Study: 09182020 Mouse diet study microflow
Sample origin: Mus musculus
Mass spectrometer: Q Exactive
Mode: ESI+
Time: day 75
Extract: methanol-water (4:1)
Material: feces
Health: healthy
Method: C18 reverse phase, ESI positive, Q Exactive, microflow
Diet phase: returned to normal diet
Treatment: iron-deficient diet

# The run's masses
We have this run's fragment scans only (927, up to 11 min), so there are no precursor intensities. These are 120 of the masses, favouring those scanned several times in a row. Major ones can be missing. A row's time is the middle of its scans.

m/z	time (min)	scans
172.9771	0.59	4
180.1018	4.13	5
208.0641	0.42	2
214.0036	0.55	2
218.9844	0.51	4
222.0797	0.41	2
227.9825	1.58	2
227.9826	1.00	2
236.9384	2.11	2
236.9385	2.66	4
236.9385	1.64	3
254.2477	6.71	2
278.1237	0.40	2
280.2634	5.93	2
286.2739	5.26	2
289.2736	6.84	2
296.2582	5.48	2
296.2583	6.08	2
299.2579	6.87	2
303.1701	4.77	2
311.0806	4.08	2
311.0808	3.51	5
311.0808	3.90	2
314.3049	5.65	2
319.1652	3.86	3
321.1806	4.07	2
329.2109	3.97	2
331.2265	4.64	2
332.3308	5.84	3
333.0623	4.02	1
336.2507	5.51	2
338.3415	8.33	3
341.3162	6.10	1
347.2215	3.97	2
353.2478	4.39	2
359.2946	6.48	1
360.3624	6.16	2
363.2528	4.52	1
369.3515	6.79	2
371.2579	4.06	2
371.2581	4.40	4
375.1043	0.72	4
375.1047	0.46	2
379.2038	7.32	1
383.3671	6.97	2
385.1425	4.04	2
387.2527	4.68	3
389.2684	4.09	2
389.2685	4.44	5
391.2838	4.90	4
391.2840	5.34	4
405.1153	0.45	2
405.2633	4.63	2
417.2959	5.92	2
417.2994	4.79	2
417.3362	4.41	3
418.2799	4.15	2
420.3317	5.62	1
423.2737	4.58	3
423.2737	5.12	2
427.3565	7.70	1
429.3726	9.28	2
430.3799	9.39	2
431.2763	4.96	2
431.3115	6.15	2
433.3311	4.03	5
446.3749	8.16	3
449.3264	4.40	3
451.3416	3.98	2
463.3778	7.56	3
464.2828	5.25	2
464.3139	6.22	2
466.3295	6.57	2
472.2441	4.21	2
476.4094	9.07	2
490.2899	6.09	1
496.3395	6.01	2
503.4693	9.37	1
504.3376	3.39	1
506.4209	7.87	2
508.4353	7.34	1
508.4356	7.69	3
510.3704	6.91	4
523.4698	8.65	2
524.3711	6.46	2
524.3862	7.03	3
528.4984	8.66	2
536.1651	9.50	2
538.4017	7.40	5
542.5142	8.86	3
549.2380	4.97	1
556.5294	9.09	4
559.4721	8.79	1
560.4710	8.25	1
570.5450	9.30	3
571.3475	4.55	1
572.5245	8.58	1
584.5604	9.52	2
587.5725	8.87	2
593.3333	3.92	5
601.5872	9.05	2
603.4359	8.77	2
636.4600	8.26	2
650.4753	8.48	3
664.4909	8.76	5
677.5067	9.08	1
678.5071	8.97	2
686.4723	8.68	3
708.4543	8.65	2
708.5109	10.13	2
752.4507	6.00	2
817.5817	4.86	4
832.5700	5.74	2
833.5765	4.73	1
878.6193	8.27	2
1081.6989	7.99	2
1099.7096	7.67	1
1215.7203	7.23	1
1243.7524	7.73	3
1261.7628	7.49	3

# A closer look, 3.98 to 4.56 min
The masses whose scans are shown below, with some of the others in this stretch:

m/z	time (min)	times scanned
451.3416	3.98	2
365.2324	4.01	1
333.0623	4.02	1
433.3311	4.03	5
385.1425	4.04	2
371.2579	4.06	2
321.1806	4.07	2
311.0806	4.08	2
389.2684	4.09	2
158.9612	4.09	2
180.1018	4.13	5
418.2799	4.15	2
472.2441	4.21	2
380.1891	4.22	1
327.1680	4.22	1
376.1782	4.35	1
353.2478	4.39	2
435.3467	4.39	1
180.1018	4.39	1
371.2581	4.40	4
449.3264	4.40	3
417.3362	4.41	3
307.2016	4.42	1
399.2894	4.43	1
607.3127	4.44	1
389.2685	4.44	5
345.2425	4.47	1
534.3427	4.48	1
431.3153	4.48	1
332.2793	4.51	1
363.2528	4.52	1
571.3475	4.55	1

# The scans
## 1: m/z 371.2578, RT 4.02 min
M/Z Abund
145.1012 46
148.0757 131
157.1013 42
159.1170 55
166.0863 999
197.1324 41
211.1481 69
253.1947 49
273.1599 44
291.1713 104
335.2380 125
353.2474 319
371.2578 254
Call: C24H35O3+; most likely C24H38O5 as [M+H-2H2O]+. No structure assigned. Much of the strong signal is not assigned to this ion.

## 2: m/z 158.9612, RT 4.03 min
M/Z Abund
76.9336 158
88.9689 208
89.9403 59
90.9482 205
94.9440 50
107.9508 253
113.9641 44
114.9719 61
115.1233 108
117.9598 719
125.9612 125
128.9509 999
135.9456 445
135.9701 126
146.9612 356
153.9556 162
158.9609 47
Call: Reads as inorganic or metal-containing ion.

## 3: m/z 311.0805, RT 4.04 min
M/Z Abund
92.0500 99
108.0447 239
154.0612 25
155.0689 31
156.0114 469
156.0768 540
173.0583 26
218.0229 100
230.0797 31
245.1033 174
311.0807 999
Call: [M+H]+ of Sulfadimethoxine (C12H14N4O4S); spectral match. COc1cc(NS(=O)(=O)c2ccc(N)cc2)nc(OC)n1. Class: Benzene and substituted derivatives.
Peak assignments:
- m/z 92.0500 C6H6N+
- m/z 108.0447 C6H6NO+
- m/z 154.0612 C6H8N3O2+
- m/z 156.0114 C6H6NO2S+
- m/z 156.0768 C6H10N3O2+
- m/z 218.0229 C6H8N3O4S+ (loss of C6H7N)
- m/z 245.1033 C12H13N4O2+ (loss of H2O2S)
- m/z 311.0807 precursor

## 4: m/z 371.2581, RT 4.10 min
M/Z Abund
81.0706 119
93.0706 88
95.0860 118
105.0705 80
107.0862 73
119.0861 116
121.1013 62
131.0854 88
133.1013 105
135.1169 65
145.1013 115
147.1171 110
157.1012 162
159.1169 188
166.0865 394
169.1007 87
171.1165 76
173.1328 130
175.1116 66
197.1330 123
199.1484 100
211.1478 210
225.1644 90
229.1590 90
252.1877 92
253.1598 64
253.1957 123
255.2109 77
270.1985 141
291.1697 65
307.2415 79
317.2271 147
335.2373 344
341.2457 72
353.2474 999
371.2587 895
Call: Composition C24H35O3+; not identified further. Likely class: Steroids and steroid derivatives.
Peak assignments:
- m/z 81.0706 C6H9+
- m/z 93.0706 C7H9+
- m/z 95.0860 C7H11+
- m/z 105.0705 C8H9+
- m/z 107.0862 C8H11+
- m/z 119.0861 C9H11+
- m/z 121.1013 C9H13+
- m/z 131.0854 C10H11+
- m/z 133.1013 C10H13+
- m/z 135.1169 C10H15+
- m/z 145.1013 C11H13+
- m/z 147.1171 C11H15+
- m/z 157.1012 C12H13+
- m/z 159.1169 C12H15+
- m/z 169.1007 C13H13+
- m/z 171.1165 C13H15+
- m/z 173.1328 C13H17+
- m/z 175.1116 C12H15O+
- m/z 197.1330 C15H17+
- m/z 199.1484 C15H19+
- m/z 211.1478 C16H19+
- m/z 225.1644 C17H21+
- m/z 229.1590 C16H21O+
- m/z 253.1598 C18H21O+
- m/z 253.1957 C19H25+
- m/z 255.2109 C19H27+
- m/z 270.1985 C19H26O+•
- m/z 317.2271 C24H29+ (loss of 3 H2O)
- m/z 335.2373 C24H31O+ (loss of 2 H2O)
- m/z 353.2474 C24H33O2+ (loss of H2O)
- m/z 371.2587 precursor

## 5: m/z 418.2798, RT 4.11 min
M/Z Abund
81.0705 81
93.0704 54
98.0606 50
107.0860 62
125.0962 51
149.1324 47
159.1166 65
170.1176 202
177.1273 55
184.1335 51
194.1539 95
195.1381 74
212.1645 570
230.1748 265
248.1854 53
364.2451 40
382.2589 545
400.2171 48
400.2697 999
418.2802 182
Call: C21H40NO7+; most likely C21H39NO7 as [M+H]+. No structure assigned.
Peak assignments:
- m/z 81.0705 C6H9+
- m/z 93.0704 C7H9+
- m/z 98.0606 C5H8NO+
- m/z 107.0860 C8H11+
- m/z 125.0962 C8H13O+
- m/z 149.1324 C11H17+
- m/z 159.1166 C12H15+
- m/z 170.1176 C9H16NO2+
- m/z 177.1273 C12H17O+
- m/z 184.1335 C10H18NO2+
- m/z 194.1539 C12H20NO+
- m/z 195.1381 C12H19O2+
- m/z 212.1645 C12H22NO2+
- m/z 230.1748 C12H24NO3+
- m/z 248.1854 C12H26NO4+
- m/z 382.2589 C21H36NO5+ (loss of 2 H2O)
- m/z 400.2697 C21H38NO6+ (loss of H2O)
- m/z 418.2802 precursor

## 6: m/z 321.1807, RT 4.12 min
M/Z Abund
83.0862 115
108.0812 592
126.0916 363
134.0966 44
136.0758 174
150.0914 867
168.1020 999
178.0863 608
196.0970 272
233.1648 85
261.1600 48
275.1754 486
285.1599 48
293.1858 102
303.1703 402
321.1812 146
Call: C17H25N2O4+; most likely C17H24N2O4 as [M+H]+. No structure assigned.
Peak assignments:
- m/z 83.0862 C6H11+
- m/z 108.0812 C7H10N+
- m/z 126.0916 C7H12NO+
- m/z 134.0966 C9H12N+
- m/z 136.0758 C8H10NO+
- m/z 150.0914 C9H12NO+
- m/z 168.1020 C9H14NO2+
- m/z 178.0863 C10H12NO2+
- m/z 196.0970 C10H14NO3+
- m/z 233.1648 C14H21N2O+ (loss of C3H4O3)
- m/z 261.1600 C15H21N2O2+ (loss of C2H4O2)
- m/z 275.1754 C16H23N2O2+ (loss of CH2O2)
- m/z 285.1599 C17H21N2O2+ (loss of 2 H2O)
- m/z 293.1858 C16H25N2O3+ (loss of CO)
- m/z 303.1703 C17H23N2O3+ (loss of H2O)
- m/z 321.1812 precursor

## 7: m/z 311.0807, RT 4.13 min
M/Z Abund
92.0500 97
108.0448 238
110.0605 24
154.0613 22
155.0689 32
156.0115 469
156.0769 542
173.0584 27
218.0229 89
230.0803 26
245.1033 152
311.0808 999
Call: Sulfadimethoxine, C12H14N4O4S, [M+H]+, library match (level 2). SMILES COc1cc(NS(=O)(=O)c2ccc(N)cc2)nc(OC)n1. Class: Benzene and substituted derivatives.
Peak assignments:
- m/z 92.0500 C6H6N+
- m/z 108.0448 C6H6NO+
- m/z 110.0605 C6H8NO+
- m/z 154.0613 C6H8N3O2+
- m/z 156.0115 C6H6NO2S+
- m/z 156.0769 C6H10N3O2+
- m/z 218.0229 C6H8N3O4S+ (loss of C6H7N)
- m/z 245.1033 C12H13N4O2+ (loss of H2O2S)
- m/z 311.0808 precursor

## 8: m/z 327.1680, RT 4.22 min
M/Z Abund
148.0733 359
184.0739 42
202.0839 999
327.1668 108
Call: Ion formula probably C17H24N2NaO3+.
Peak assignments:
- m/z 148.0733 C7H11NNaO+
- m/z 202.0839 C10H13NNaO2+
- m/z 327.1668 precursor

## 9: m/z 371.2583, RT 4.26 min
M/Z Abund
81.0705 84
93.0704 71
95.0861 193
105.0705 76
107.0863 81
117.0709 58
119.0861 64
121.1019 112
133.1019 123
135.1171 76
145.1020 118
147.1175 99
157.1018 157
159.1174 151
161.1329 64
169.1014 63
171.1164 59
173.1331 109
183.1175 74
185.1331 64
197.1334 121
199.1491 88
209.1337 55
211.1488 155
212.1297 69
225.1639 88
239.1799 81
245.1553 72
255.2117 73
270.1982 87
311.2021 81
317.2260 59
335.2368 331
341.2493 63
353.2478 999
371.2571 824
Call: Composition C24H35O3+; not identified further. Likely class: Steroids and steroid derivatives.
Peak assignments:
- m/z 81.0705 C6H9+
- m/z 93.0704 C7H9+
- m/z 95.0861 C7H11+
- m/z 105.0705 C8H9+
- m/z 107.0863 C8H11+
- m/z 117.0709 C9H9+
- m/z 119.0861 C9H11+
- m/z 121.1019 C9H13+
- m/z 133.1019 C10H13+
- m/z 135.1171 C10H15+
- m/z 145.1020 C11H13+
- m/z 147.1175 C11H15+
- m/z 157.1018 C12H13+
- m/z 159.1174 C12H15+
- m/z 161.1329 C12H17+
- m/z 169.1014 C13H13+
- m/z 171.1164 C13H15+
- m/z 173.1331 C13H17+
- m/z 183.1175 C14H15+
- m/z 185.1331 C14H17+
- m/z 197.1334 C15H17+
- m/z 199.1491 C15H19+
- m/z 209.1337 C16H17+
- m/z 211.1488 C16H19+
- m/z 225.1639 C17H21+
- m/z 239.1799 C18H23+
- m/z 255.2117 C19H27+
- m/z 311.2021 C21H27O2+ (loss of C3H8O)
- m/z 317.2260 C24H29+ (loss of 3 H2O)
- m/z 335.2368 C24H31O+ (loss of 2 H2O)
- m/z 341.2493 C23H33O2+ (loss of CH2O)
- m/z 353.2478 C24H33O2+ (loss of H2O)
- m/z 371.2571 precursor

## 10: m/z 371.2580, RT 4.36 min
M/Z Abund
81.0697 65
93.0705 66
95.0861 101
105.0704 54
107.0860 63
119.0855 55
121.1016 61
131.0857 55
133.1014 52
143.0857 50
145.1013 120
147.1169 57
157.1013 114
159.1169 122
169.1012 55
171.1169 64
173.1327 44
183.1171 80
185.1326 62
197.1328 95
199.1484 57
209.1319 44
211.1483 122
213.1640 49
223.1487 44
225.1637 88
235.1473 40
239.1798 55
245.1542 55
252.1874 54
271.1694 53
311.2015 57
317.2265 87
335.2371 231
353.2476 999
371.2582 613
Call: Composition C24H35O3+; not identified further. Likely class: Steroids and steroid derivatives.
Peak assignments:
- m/z 81.0697 C6H9+
- m/z 93.0705 C7H9+
- m/z 95.0861 C7H11+
- m/z 105.0704 C8H9+
- m/z 107.0860 C8H11+
- m/z 119.0855 C9H11+
- m/z 121.1016 C9H13+
- m/z 131.0857 C10H11+
- m/z 133.1014 C10H13+
- m/z 143.0857 C11H11+
- m/z 145.1013 C11H13+
- m/z 147.1169 C11H15+
- m/z 157.1013 C12H13+
- m/z 159.1169 C12H15+
- m/z 169.1012 C13H13+
- m/z 171.1169 C13H15+
- m/z 173.1327 C13H17+
- m/z 183.1171 C14H15+
- m/z 185.1326 C14H17+
- m/z 197.1328 C15H17+
- m/z 199.1484 C15H19+
- m/z 211.1483 C16H19+
- m/z 213.1640 C16H21+
- m/z 223.1487 C17H19+
- m/z 225.1637 C17H21+
- m/z 239.1798 C18H23+
- m/z 245.1542 C16H21O2+
- m/z 271.1694 C18H23O2+
- m/z 311.2015 C21H27O2+ (loss of C3H8O)
- m/z 317.2265 C24H29+ (loss of 3 H2O)
- m/z 335.2371 C24H31O+ (loss of 2 H2O)
- m/z 353.2476 C24H33O2+ (loss of H2O)
- m/z 371.2582 precursor

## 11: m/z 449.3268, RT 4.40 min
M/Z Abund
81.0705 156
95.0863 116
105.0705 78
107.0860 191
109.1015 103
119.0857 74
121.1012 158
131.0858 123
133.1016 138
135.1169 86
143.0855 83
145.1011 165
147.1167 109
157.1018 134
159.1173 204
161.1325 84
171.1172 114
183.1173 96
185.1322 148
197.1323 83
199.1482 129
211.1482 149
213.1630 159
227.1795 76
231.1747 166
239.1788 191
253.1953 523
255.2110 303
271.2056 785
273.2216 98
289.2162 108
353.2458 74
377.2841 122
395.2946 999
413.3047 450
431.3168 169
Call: Composition C27H45O5+; not identified further. Likely class: Steroids and steroid derivatives.
Peak assignments:
- m/z 81.0705 C6H9+
- m/z 95.0863 C7H11+
- m/z 105.0705 C8H9+
- m/z 107.0860 C8H11+
- m/z 109.1015 C8H13+
- m/z 119.0857 C9H11+
- m/z 121.1012 C9H13+
- m/z 131.0858 C10H11+
- m/z 133.1016 C10H13+
- m/z 135.1169 C10H15+
- m/z 143.0855 C11H11+
- m/z 145.1011 C11H13+
- m/z 147.1167 C11H15+
- m/z 157.1018 C12H13+
- m/z 159.1173 C12H15+
- m/z 161.1325 C12H17+
- m/z 171.1172 C13H15+
- m/z 183.1173 C14H15+
- m/z 185.1322 C14H17+
- m/z 197.1323 C15H17+
- m/z 199.1482 C15H19+
- m/z 211.1482 C16H19+
- m/z 227.1795 C17H23+
- m/z 231.1747 C16H23O+
- m/z 255.2110 C19H27+
- m/z 271.2056 C19H27O+
- m/z 273.2216 C19H29O+
- m/z 289.2162 C19H29O2+
- m/z 377.2841 C27H37O+
- m/z 395.2946 C27H39O2+ (loss of 3 H2O)
- m/z 413.3047 C27H41O3+ (loss of 2 H2O)
- m/z 431.3168 C27H43O4+ (loss of H2O)

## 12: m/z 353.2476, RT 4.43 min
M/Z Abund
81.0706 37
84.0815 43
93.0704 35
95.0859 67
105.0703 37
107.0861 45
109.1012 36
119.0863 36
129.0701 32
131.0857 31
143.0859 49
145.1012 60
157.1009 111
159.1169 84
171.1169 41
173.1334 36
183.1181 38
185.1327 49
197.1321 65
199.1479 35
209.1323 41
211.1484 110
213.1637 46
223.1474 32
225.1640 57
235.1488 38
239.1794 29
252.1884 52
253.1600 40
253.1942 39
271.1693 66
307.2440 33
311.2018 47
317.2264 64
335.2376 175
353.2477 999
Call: Losses from the precursor: H2O to 335.2376, 2 H2O to 317.2264, C3H6 to 311.2018, CH2O2 to 307.2440. Small ions: 173.1334 C13H17+, 171.1169 C13H15+, 159.1169 C12H15+, 145.1012 C11H13+, 143.0859 C11H11+, 131.0857 C10H11+, 129.0701 C10H9+, 119.0863 C9H11+, 109.1012 C8H13+, 107.0861 C8H11+, 105.0703 C8H9+, 95.0859 C7H11+, 93.0704 C7H9+, 84.0815 C5H10N+, 81.0706 C6H9+. Possible markers: 84.0815 (lysine or pipecolate immonium).

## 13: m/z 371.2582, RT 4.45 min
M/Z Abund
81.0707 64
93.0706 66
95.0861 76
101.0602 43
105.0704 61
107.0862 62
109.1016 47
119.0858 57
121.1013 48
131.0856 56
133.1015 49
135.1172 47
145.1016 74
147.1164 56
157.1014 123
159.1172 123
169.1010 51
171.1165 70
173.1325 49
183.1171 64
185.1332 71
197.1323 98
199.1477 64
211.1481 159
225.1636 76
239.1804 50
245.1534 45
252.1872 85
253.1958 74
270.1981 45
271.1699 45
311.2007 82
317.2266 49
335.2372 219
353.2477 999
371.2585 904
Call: Composition C24H35O3+; not identified further. Likely class: Steroids and steroid derivatives.
Peak assignments:
- m/z 81.0707 C6H9+
- m/z 93.0706 C7H9+
- m/z 95.0861 C7H11+
- m/z 101.0602 C5H9O2+
- m/z 105.0704 C8H9+
- m/z 107.0862 C8H11+
- m/z 109.1016 C8H13+
- m/z 119.0858 C9H11+
- m/z 121.1013 C9H13+
- m/z 131.0856 C10H11+
- m/z 133.1015 C10H13+
- m/z 135.1172 C10H15+
- m/z 145.1016 C11H13+
- m/z 147.1164 C11H15+
- m/z 157.1014 C12H13+
- m/z 159.1172 C12H15+
- m/z 169.1010 C13H13+
- m/z 171.1165 C13H15+
- m/z 173.1325 C13H17+
- m/z 183.1171 C14H15+
- m/z 185.1332 C14H17+
- m/z 197.1323 C15H17+
- m/z 199.1477 C15H19+
- m/z 211.1481 C16H19+
- m/z 225.1636 C17H21+
- m/z 239.1804 C18H23+
- m/z 245.1534 C16H21O2+
- m/z 253.1958 C19H25+
- m/z 271.1699 C18H23O2+
- m/z 311.2007 C21H27O2+ (loss of C3H8O)
- m/z 317.2266 C24H29+ (loss of 3 H2O)
- m/z 335.2372 C24H31O+ (loss of 2 H2O)
- m/z 353.2477 C24H33O2+ (loss of H2O)
- m/z 371.2585 precursor

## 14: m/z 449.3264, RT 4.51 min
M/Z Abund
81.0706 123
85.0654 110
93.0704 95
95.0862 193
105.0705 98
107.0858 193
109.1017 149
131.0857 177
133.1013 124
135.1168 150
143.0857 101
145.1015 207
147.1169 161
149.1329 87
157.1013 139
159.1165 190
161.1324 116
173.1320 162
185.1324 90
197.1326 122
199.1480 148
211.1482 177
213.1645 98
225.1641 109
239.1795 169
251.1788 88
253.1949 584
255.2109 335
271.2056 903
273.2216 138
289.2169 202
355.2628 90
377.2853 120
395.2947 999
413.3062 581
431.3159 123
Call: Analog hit: a known compound | CC(CCC(O)CCO)C1CCC2C3C(O)CC4CC(O)CCC4(C)C3CC(O)C12C | [M+H-H2O]+ | delta +27.9949 | +CO. Ion formula C27H45O5+. Treat the relationship as a lead only.
Peak assignments:
- m/z 95.0862 C7H11+
- m/z 105.0705 C8H9+
- m/z 107.0858 C8H11+
- m/z 109.1017 C8H13+
- m/z 131.0857 C10H11+
- m/z 133.1013 C10H13+
- m/z 135.1168 C10H15+
- m/z 143.0857 C11H11+
- m/z 145.1015 C11H13+
- m/z 147.1169 C11H15+
- m/z 149.1329 C11H17+
- m/z 157.1013 C12H13+
- m/z 159.1165 C12H15+
- m/z 161.1324 C12H17+
- m/z 173.1320 C13H17+
- m/z 185.1324 C14H17+
- m/z 197.1326 C15H17+
- m/z 199.1480 C15H19+
- m/z 211.1482 C16H19+
- m/z 213.1645 C16H21+
- m/z 225.1641 C17H21+
- m/z 239.1795 C18H23+
- m/z 255.2109 C19H27+
- m/z 271.2056 C19H27O+
- m/z 377.2853 C27H37O+
- m/z 395.2947 C27H39O2+ (loss of 3 H2O)
- m/z 413.3062 C27H41O3+ (loss of 2 H2O)

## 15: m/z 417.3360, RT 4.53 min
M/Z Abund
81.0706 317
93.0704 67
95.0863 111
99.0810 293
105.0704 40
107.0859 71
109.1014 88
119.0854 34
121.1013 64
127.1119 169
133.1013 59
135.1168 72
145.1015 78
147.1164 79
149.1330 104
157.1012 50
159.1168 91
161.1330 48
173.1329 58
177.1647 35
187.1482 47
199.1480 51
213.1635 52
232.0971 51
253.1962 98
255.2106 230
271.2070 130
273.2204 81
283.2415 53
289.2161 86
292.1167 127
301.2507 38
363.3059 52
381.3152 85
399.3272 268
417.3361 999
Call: Composition C27H45O3+; not identified further. Likely class: Steroids and steroid derivatives.
Peak assignments:
- m/z 81.0706 C6H9+
- m/z 93.0704 C7H9+
- m/z 95.0863 C7H11+
- m/z 99.0810 C6H11O+
- m/z 105.0704 C8H9+
- m/z 107.0859 C8H11+
- m/z 109.1014 C8H13+
- m/z 119.0854 C9H11+
- m/z 121.1013 C9H13+
- m/z 127.1119 C8H15O+
- m/z 133.1013 C10H13+
- m/z 135.1168 C10H15+
- m/z 145.1015 C11H13+
- m/z 147.1164 C11H15+
- m/z 149.1330 C11H17+
- m/z 157.1012 C12H13+
- m/z 159.1168 C12H15+
- m/z 161.1330 C12H17+
- m/z 173.1329 C13H17+
- m/z 177.1647 C13H21+
- m/z 187.1482 C14H19+
- m/z 199.1480 C15H19+
- m/z 213.1635 C16H21+
- m/z 255.2106 C19H27+
- m/z 271.2070 C19H27O+
- m/z 289.2161 C19H29O2+
- m/z 363.3059 C27H39+ (loss of 3 H2O)
- m/z 381.3152 C27H41O+ (loss of 2 H2O)
- m/z 399.3272 C27H43O2+ (loss of H2O)
- m/z 417.3361 precursor

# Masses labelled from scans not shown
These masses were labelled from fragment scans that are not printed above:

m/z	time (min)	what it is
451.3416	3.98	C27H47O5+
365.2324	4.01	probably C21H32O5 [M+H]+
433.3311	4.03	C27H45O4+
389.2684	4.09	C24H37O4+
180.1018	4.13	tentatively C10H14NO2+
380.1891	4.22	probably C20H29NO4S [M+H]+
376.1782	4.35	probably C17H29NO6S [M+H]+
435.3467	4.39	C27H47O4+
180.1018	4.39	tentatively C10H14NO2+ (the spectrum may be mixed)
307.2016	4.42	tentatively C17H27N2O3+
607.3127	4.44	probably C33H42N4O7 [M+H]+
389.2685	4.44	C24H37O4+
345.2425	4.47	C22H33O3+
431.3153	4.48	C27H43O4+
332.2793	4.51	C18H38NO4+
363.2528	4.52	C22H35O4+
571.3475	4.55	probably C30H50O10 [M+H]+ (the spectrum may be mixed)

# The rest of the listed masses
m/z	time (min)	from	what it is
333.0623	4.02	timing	probably [M+Na]+ of the molecule that gives 311.0806 (putatively Sulfadimethoxine), often an added standard
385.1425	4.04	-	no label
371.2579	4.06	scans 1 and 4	probably C24H38O5 [M+H-2H2O]+ (the spectrum may be mixed)
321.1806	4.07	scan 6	probably C17H24N2O4 [M+H]+
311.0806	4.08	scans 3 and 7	putatively Sulfadimethoxine, C12H14N4O4S [M+H]+, often an added standard
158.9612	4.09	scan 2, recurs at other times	probably an inorganic or metal-containing ion (perhaps background, or a peak's tail)
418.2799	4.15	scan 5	probably C21H39NO7 [M+H]+
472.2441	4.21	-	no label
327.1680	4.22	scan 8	tentatively C17H24N2NaO3+
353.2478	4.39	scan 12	no label
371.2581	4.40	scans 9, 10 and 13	C24H35O3+
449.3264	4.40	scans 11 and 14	C27H45O5+
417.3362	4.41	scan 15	C27H45O3+
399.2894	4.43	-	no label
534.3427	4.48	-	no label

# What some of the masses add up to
- At 4.08 min, 2 masses probably come from one molecule, putatively Sulfadimethoxine (C12H14N4O4S), often an added standard: 311.0806 [M+H]+ and 333.0623 [M+Na]+.